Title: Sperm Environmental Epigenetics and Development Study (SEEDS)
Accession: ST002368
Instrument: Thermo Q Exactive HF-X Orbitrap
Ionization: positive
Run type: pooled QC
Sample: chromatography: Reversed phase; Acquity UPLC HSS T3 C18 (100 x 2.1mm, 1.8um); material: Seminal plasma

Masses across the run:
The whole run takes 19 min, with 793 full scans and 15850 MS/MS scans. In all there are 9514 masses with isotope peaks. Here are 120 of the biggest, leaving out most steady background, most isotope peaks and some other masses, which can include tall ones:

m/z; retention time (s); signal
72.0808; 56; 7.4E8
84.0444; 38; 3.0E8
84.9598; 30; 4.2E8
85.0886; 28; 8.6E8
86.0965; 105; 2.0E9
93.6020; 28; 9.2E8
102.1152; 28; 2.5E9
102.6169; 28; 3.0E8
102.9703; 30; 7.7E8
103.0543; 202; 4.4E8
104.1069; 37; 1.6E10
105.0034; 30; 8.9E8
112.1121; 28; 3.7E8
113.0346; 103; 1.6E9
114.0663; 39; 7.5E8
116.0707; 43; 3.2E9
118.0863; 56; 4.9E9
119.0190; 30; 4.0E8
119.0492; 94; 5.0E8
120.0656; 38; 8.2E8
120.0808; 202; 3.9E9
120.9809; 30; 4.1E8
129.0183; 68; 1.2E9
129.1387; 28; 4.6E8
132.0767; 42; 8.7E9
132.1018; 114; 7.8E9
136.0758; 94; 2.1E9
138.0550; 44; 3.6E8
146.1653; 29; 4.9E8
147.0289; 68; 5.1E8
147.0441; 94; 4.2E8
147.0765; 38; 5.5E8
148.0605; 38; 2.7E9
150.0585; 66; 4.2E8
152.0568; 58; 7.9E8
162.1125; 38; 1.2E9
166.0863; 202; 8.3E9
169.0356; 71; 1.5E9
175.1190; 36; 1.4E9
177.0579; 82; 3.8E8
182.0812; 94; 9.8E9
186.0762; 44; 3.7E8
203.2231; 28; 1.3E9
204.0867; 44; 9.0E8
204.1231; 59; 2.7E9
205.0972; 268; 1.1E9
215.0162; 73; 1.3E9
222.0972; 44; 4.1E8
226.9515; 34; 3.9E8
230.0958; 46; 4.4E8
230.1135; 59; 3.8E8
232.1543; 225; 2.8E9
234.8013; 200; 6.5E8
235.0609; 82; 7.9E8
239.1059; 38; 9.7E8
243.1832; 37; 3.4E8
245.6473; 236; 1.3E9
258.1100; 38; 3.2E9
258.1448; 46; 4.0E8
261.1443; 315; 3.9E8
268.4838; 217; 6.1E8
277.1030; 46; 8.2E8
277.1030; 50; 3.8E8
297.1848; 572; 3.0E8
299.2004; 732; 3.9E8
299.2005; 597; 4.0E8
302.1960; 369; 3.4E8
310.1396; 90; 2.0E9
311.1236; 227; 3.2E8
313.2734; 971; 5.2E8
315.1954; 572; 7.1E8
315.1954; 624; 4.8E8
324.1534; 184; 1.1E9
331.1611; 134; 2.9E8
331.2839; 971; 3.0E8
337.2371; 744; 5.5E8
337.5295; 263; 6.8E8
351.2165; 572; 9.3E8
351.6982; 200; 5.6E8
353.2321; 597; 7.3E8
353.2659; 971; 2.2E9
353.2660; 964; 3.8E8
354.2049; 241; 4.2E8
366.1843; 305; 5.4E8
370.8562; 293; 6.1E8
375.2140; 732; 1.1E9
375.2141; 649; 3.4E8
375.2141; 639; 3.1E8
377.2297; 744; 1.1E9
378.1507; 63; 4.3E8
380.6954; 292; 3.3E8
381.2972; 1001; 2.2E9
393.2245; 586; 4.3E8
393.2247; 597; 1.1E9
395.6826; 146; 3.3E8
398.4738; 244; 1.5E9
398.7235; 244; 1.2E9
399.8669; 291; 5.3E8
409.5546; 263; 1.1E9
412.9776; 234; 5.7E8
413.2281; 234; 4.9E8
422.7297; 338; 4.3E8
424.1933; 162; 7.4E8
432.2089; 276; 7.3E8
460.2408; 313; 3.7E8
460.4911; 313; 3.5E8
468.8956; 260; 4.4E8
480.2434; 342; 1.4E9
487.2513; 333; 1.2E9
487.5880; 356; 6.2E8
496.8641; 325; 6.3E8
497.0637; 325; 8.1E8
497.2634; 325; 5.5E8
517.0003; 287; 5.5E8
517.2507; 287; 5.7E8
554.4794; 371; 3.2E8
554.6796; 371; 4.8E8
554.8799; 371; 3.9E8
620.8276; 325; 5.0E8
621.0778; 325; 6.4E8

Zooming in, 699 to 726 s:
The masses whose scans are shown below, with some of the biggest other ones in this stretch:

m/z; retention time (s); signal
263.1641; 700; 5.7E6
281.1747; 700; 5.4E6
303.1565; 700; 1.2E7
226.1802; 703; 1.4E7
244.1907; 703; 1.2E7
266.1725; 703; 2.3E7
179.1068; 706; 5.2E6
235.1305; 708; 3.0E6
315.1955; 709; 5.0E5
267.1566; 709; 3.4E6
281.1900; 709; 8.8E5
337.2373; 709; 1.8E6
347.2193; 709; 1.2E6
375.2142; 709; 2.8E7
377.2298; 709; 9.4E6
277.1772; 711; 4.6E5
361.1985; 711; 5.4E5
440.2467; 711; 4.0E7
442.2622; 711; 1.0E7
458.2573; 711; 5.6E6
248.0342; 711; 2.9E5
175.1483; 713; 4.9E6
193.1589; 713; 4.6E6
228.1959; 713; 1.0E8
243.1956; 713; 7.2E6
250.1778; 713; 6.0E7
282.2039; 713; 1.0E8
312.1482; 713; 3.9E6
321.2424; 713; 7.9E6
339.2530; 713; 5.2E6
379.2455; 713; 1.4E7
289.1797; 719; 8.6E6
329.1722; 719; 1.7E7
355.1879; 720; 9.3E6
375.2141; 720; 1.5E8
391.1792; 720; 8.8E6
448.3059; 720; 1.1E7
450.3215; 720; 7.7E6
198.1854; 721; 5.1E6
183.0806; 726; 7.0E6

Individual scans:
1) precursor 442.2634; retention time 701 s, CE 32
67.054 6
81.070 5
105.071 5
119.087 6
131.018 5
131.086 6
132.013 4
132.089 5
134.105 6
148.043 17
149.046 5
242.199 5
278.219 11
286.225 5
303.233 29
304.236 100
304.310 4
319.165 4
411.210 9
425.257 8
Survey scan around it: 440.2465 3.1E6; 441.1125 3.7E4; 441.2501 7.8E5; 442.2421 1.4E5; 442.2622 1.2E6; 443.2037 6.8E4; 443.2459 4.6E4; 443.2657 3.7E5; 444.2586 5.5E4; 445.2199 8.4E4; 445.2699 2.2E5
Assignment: Composition C23H40NO5S+; not identified further. A better scan would help confirm this. Some main peaks are unassigned, so the spectrum may be mixed.

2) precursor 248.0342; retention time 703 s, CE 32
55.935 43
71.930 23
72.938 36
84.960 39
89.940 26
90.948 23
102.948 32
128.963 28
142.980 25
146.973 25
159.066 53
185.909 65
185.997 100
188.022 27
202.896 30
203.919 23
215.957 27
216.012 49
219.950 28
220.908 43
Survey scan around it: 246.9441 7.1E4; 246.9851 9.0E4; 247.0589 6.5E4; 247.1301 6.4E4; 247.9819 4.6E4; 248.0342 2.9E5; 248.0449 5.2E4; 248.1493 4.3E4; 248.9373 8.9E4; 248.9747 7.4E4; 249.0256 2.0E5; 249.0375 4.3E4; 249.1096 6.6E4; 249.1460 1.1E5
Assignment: Reads as inorganic or metal-containing ion.

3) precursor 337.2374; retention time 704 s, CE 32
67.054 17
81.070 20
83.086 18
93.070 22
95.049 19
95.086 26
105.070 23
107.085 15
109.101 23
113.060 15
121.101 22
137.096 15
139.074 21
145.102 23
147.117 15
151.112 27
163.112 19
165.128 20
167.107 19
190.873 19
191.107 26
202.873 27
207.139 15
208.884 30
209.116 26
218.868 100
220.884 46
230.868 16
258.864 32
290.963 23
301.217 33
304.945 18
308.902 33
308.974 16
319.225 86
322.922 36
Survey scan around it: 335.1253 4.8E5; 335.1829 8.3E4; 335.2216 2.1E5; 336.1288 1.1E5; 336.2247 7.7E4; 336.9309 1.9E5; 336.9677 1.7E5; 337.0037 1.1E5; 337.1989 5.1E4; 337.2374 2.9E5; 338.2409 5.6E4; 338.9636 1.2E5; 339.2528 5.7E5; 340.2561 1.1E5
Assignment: Precursor loses 2 H2O to 301.217. Small ions: 163.112 C11H15O+, 151.112 C10H15O+, 147.117 C11H15+, 145.102 C11H13+, 137.096 C9H13O+, 121.101 C9H13+, 109.101 C8H13+, 107.085 C8H11+, 105.070 C8H9+, 95.086 C7H11+, 95.049 C6H7O+, 93.070 C7H9+, 83.086 C6H11+, 81.070 C6H9+, 67.054 C5H7+. No confident formula. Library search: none. The spectrum may be mixed.

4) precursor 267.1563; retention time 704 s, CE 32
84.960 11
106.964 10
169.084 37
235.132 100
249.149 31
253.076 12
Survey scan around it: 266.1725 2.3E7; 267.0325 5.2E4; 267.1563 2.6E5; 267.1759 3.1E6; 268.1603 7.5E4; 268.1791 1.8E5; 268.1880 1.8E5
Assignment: C13H24NaO4+; most likely C13H24O4 as [M+Na]+. No structure assigned. The spectrum may be mixed.

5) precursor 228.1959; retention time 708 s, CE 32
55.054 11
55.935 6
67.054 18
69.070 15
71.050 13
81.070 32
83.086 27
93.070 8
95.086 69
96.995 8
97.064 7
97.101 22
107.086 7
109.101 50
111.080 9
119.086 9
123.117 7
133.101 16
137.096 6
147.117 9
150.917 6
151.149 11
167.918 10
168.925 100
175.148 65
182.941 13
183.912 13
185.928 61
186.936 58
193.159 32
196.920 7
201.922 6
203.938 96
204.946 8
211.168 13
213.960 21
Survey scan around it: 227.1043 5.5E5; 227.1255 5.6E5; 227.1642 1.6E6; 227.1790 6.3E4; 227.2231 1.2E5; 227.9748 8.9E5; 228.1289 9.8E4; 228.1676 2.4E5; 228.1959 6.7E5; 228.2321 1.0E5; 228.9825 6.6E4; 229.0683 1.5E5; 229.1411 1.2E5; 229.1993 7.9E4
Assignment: Composition C13H26NO2+; not identified further. The spectrum may be mixed.

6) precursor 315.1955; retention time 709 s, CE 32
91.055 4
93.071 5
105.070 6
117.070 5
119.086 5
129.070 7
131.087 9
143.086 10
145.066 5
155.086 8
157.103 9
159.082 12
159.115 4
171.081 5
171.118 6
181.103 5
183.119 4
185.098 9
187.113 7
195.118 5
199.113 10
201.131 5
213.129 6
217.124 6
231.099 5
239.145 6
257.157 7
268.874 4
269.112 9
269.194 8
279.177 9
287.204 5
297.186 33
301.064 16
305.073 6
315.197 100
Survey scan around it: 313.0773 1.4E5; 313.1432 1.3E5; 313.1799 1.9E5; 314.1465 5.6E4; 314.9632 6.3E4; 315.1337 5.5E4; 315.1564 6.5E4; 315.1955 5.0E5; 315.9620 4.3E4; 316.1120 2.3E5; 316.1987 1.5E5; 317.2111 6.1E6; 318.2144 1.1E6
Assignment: Composition C20H27O3+; not identified further. A better scan would help confirm this.

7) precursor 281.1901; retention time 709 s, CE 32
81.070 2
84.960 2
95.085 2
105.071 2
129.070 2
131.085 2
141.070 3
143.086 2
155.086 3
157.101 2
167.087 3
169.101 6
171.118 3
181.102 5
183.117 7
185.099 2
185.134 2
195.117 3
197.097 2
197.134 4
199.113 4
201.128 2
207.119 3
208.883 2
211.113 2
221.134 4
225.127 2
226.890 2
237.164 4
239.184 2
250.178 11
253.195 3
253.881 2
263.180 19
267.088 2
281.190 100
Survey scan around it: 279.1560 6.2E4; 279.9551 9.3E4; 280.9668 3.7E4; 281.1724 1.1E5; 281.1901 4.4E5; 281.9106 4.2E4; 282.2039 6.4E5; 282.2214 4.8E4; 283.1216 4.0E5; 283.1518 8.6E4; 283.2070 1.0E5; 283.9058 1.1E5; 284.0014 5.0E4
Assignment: A weak lead: FA 20:7, C20H26O2, [M+H-H2O]+.
Assigned peaks:
  81.070 C6H9+
  95.085 C7H11+
  129.070 C10H9+
  131.085 C10H11+
  141.070 C11H9+
  143.086 C11H11+
  155.086 C12H11+
  157.101 C12H13+
  167.087 C13H11+
  169.101 C13H13+
  181.102 C14H13+
  183.117 C14H15+ (C6H10O lost)
  195.117 C15H15+ (C5H10O lost)
  199.113 C14H15O+ (C6H10 lost)
  201.128 C14H17O+ (C6H8 lost)
  211.113 C15H15O+ (C5H10 lost)
  225.127 C16H17O+ (C4H8 lost)
  237.164 C18H21+ (C2H4O lost)
  253.195 C19H25+ (CO lost)
  263.180 C20H23+ (H2O lost)
  281.190 precursor

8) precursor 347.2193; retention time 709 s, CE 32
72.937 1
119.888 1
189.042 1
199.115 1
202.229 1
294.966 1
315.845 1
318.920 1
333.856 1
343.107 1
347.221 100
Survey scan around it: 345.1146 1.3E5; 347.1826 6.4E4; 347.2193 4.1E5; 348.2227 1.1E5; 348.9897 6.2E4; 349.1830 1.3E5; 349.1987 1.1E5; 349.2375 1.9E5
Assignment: Composition C19H32NaO4+; not identified further. Another ion of the same compound would help confirm this.

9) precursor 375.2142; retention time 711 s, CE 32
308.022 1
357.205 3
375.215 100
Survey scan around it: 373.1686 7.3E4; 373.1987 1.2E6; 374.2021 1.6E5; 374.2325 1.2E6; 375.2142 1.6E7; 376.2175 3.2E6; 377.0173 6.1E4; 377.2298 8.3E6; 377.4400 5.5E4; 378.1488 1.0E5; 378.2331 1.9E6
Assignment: Composition C20H32NaO5+; not identified further. A better scan would help confirm this.
Assigned peaks:
  357.205 C20H30NaO4+ (H2O lost)
  375.215 precursor
Chance of each structure for C20H32O5 [M+Na]+:
  PGI2, CCCCCC(O)C=CC1C(O)CC2OC(=CCCCC(=O)O)CC21, p=14%
  Prostaglandin E2, CCCCCC(O)C=CC1C(O)CC(=O)C1CC=CCCCC(=O)O, p=7%
  not listed, p=79%

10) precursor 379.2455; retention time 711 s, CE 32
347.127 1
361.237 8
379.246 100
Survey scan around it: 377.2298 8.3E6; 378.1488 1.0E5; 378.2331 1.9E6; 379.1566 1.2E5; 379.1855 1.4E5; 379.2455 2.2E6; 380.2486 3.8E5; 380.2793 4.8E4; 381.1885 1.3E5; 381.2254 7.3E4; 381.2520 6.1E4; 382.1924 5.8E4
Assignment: Best ion formula, uncertain: C20H36NaO5+. A better scan would help confirm this.
Assigned peaks:
  361.237 C20H34NaO4+ (H2O lost)
  379.246 precursor

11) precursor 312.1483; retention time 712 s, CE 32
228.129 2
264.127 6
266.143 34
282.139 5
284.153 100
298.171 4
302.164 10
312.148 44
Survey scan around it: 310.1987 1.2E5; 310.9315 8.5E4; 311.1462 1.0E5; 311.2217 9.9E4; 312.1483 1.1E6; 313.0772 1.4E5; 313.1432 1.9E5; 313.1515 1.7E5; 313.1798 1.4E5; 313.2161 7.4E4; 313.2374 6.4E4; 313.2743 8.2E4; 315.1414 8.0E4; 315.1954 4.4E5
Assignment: Likely calcium adduct ion: CaC14H26NO4+.

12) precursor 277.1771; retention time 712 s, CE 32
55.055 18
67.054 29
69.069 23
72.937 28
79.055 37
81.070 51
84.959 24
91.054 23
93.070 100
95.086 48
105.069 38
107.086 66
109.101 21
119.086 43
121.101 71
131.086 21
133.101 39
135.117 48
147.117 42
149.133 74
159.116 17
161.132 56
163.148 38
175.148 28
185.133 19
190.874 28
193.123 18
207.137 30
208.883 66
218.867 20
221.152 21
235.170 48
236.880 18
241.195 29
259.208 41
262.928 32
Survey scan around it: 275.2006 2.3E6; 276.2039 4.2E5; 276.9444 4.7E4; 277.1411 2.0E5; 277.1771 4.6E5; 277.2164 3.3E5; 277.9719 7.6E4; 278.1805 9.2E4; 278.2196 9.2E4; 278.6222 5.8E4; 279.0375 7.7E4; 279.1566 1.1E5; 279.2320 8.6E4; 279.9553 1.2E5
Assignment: Reads as inorganic or metal-containing ion. A better scan would help confirm this. The spectrum may be mixed.

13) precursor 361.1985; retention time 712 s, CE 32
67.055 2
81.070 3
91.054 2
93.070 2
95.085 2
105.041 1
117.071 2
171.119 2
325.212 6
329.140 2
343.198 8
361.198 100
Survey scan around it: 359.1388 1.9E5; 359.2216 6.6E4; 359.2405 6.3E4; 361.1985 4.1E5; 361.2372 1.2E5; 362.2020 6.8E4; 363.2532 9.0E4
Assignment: Best ion formula, uncertain: C19H30NaO5+.

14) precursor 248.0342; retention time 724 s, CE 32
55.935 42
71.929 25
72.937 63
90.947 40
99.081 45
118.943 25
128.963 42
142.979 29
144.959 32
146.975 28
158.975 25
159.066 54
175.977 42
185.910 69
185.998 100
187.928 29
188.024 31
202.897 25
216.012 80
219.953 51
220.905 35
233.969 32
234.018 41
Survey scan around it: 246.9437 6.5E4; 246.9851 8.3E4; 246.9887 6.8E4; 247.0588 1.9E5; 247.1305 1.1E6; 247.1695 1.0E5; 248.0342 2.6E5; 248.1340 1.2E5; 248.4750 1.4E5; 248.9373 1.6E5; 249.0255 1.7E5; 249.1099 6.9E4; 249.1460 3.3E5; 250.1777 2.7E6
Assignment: Reads as inorganic or metal-containing ion. The spectrum may be mixed.

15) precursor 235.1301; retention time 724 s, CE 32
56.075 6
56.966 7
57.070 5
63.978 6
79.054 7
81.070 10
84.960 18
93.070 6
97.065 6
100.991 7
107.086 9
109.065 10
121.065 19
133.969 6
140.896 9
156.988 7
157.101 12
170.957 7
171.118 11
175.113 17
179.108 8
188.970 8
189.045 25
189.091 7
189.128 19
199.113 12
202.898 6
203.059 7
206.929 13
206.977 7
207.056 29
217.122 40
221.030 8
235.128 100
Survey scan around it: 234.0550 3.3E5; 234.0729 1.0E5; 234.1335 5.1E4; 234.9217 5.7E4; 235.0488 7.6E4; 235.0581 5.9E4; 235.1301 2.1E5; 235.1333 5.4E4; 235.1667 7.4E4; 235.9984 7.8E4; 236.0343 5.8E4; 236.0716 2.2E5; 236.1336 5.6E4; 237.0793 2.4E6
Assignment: Small ions: 109.065 C7H9O+, 107.086 C8H11+, 97.065 C6H9O+, 93.070 C7H9+, 81.070 C6H9+, 79.054 C6H7+, 57.070 C4H9+. No confident formula. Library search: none. The spectrum may be mixed.

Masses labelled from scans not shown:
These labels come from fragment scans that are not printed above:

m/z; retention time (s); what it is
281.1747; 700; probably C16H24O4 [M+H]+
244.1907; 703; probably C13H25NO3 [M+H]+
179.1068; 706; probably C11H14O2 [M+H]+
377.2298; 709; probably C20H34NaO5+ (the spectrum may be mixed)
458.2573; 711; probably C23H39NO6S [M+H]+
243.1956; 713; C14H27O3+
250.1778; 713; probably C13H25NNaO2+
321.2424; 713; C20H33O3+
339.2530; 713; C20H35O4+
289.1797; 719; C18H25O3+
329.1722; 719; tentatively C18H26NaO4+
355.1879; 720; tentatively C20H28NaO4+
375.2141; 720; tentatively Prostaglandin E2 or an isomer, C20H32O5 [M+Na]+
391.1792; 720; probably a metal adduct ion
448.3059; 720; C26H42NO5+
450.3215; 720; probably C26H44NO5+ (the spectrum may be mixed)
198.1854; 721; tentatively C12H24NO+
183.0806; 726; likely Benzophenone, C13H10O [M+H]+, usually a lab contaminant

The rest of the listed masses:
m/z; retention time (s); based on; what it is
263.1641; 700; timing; probably [M+H-H2O]+ of the molecule that gives 281.1747 (C16H24O4)
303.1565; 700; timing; probably [M+Na]+ of the molecule that gives 281.1747 (C16H24O4)
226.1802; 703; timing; probably [M+H-H2O]+ of the molecule that gives 244.1907 (C13H25NO3)
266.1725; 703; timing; probably [M+Na]+ of the molecule that gives 244.1907 (C13H25NO3)
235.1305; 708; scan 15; unassigned
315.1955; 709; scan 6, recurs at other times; probably C20H27O3+ (perhaps background, or a peak's tail)
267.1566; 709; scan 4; probably C13H24O4 [M+Na]+ (the spectrum may be mixed)
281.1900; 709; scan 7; tentatively FA 20:7, C20H26O2 [M+H-H2O]+
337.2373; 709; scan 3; unassigned
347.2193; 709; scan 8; probably C19H32NaO4+
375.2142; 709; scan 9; probably C20H32NaO5+
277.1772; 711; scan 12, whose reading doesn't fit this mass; unassigned
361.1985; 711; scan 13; tentatively C19H30NaO5+
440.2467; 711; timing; probably [M+H-H2O]+ of the molecule that gives 458.2573 (C23H39NO6S)
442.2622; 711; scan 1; probably C23H40NO5S+ (the spectrum may be mixed)
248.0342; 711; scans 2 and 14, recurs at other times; probably an inorganic or metal-containing ion (perhaps background, or a peak's tail)
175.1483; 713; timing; probably [M+H-2H2O]+ of the molecule that gives 228.1959 (C13H22O2)
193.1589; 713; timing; probably [M+H-H2O]+ of the molecule that gives 228.1959 (C13H22O2)
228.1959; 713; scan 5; probably C13H26NO2+ (the spectrum may be mixed), which with 193.1589 and 175.1483 fits [M+NH4]+ of C13H22O2
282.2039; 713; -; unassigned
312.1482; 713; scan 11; probably a calcium adduct ion
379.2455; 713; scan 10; tentatively C20H36NaO5+

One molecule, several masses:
- At 700 s, 3 masses probably come from one molecule, C16H24O4: 281.1747 [M+H]+, 303.1565 [M+Na]+ and 263.1641 [M+H-H2O]+.
- At 703 s, 3 masses probably come from one molecule, C13H25NO3: 244.1907 [M+H]+, 266.1725 [M+Na]+ and 226.1802 [M+H-H2O]+.
- At 711 s, 2 masses probably come from one molecule, C23H39NO6S: 458.2573 [M+H]+ and 440.2467 [M+H-H2O]+.
- At 713 s, 3 masses probably come from one molecule, C13H22O2: 228.1959 [M+NH4]+, 193.1589 [M+H-H2O]+ and 175.1483 [M+H-2H2O]+.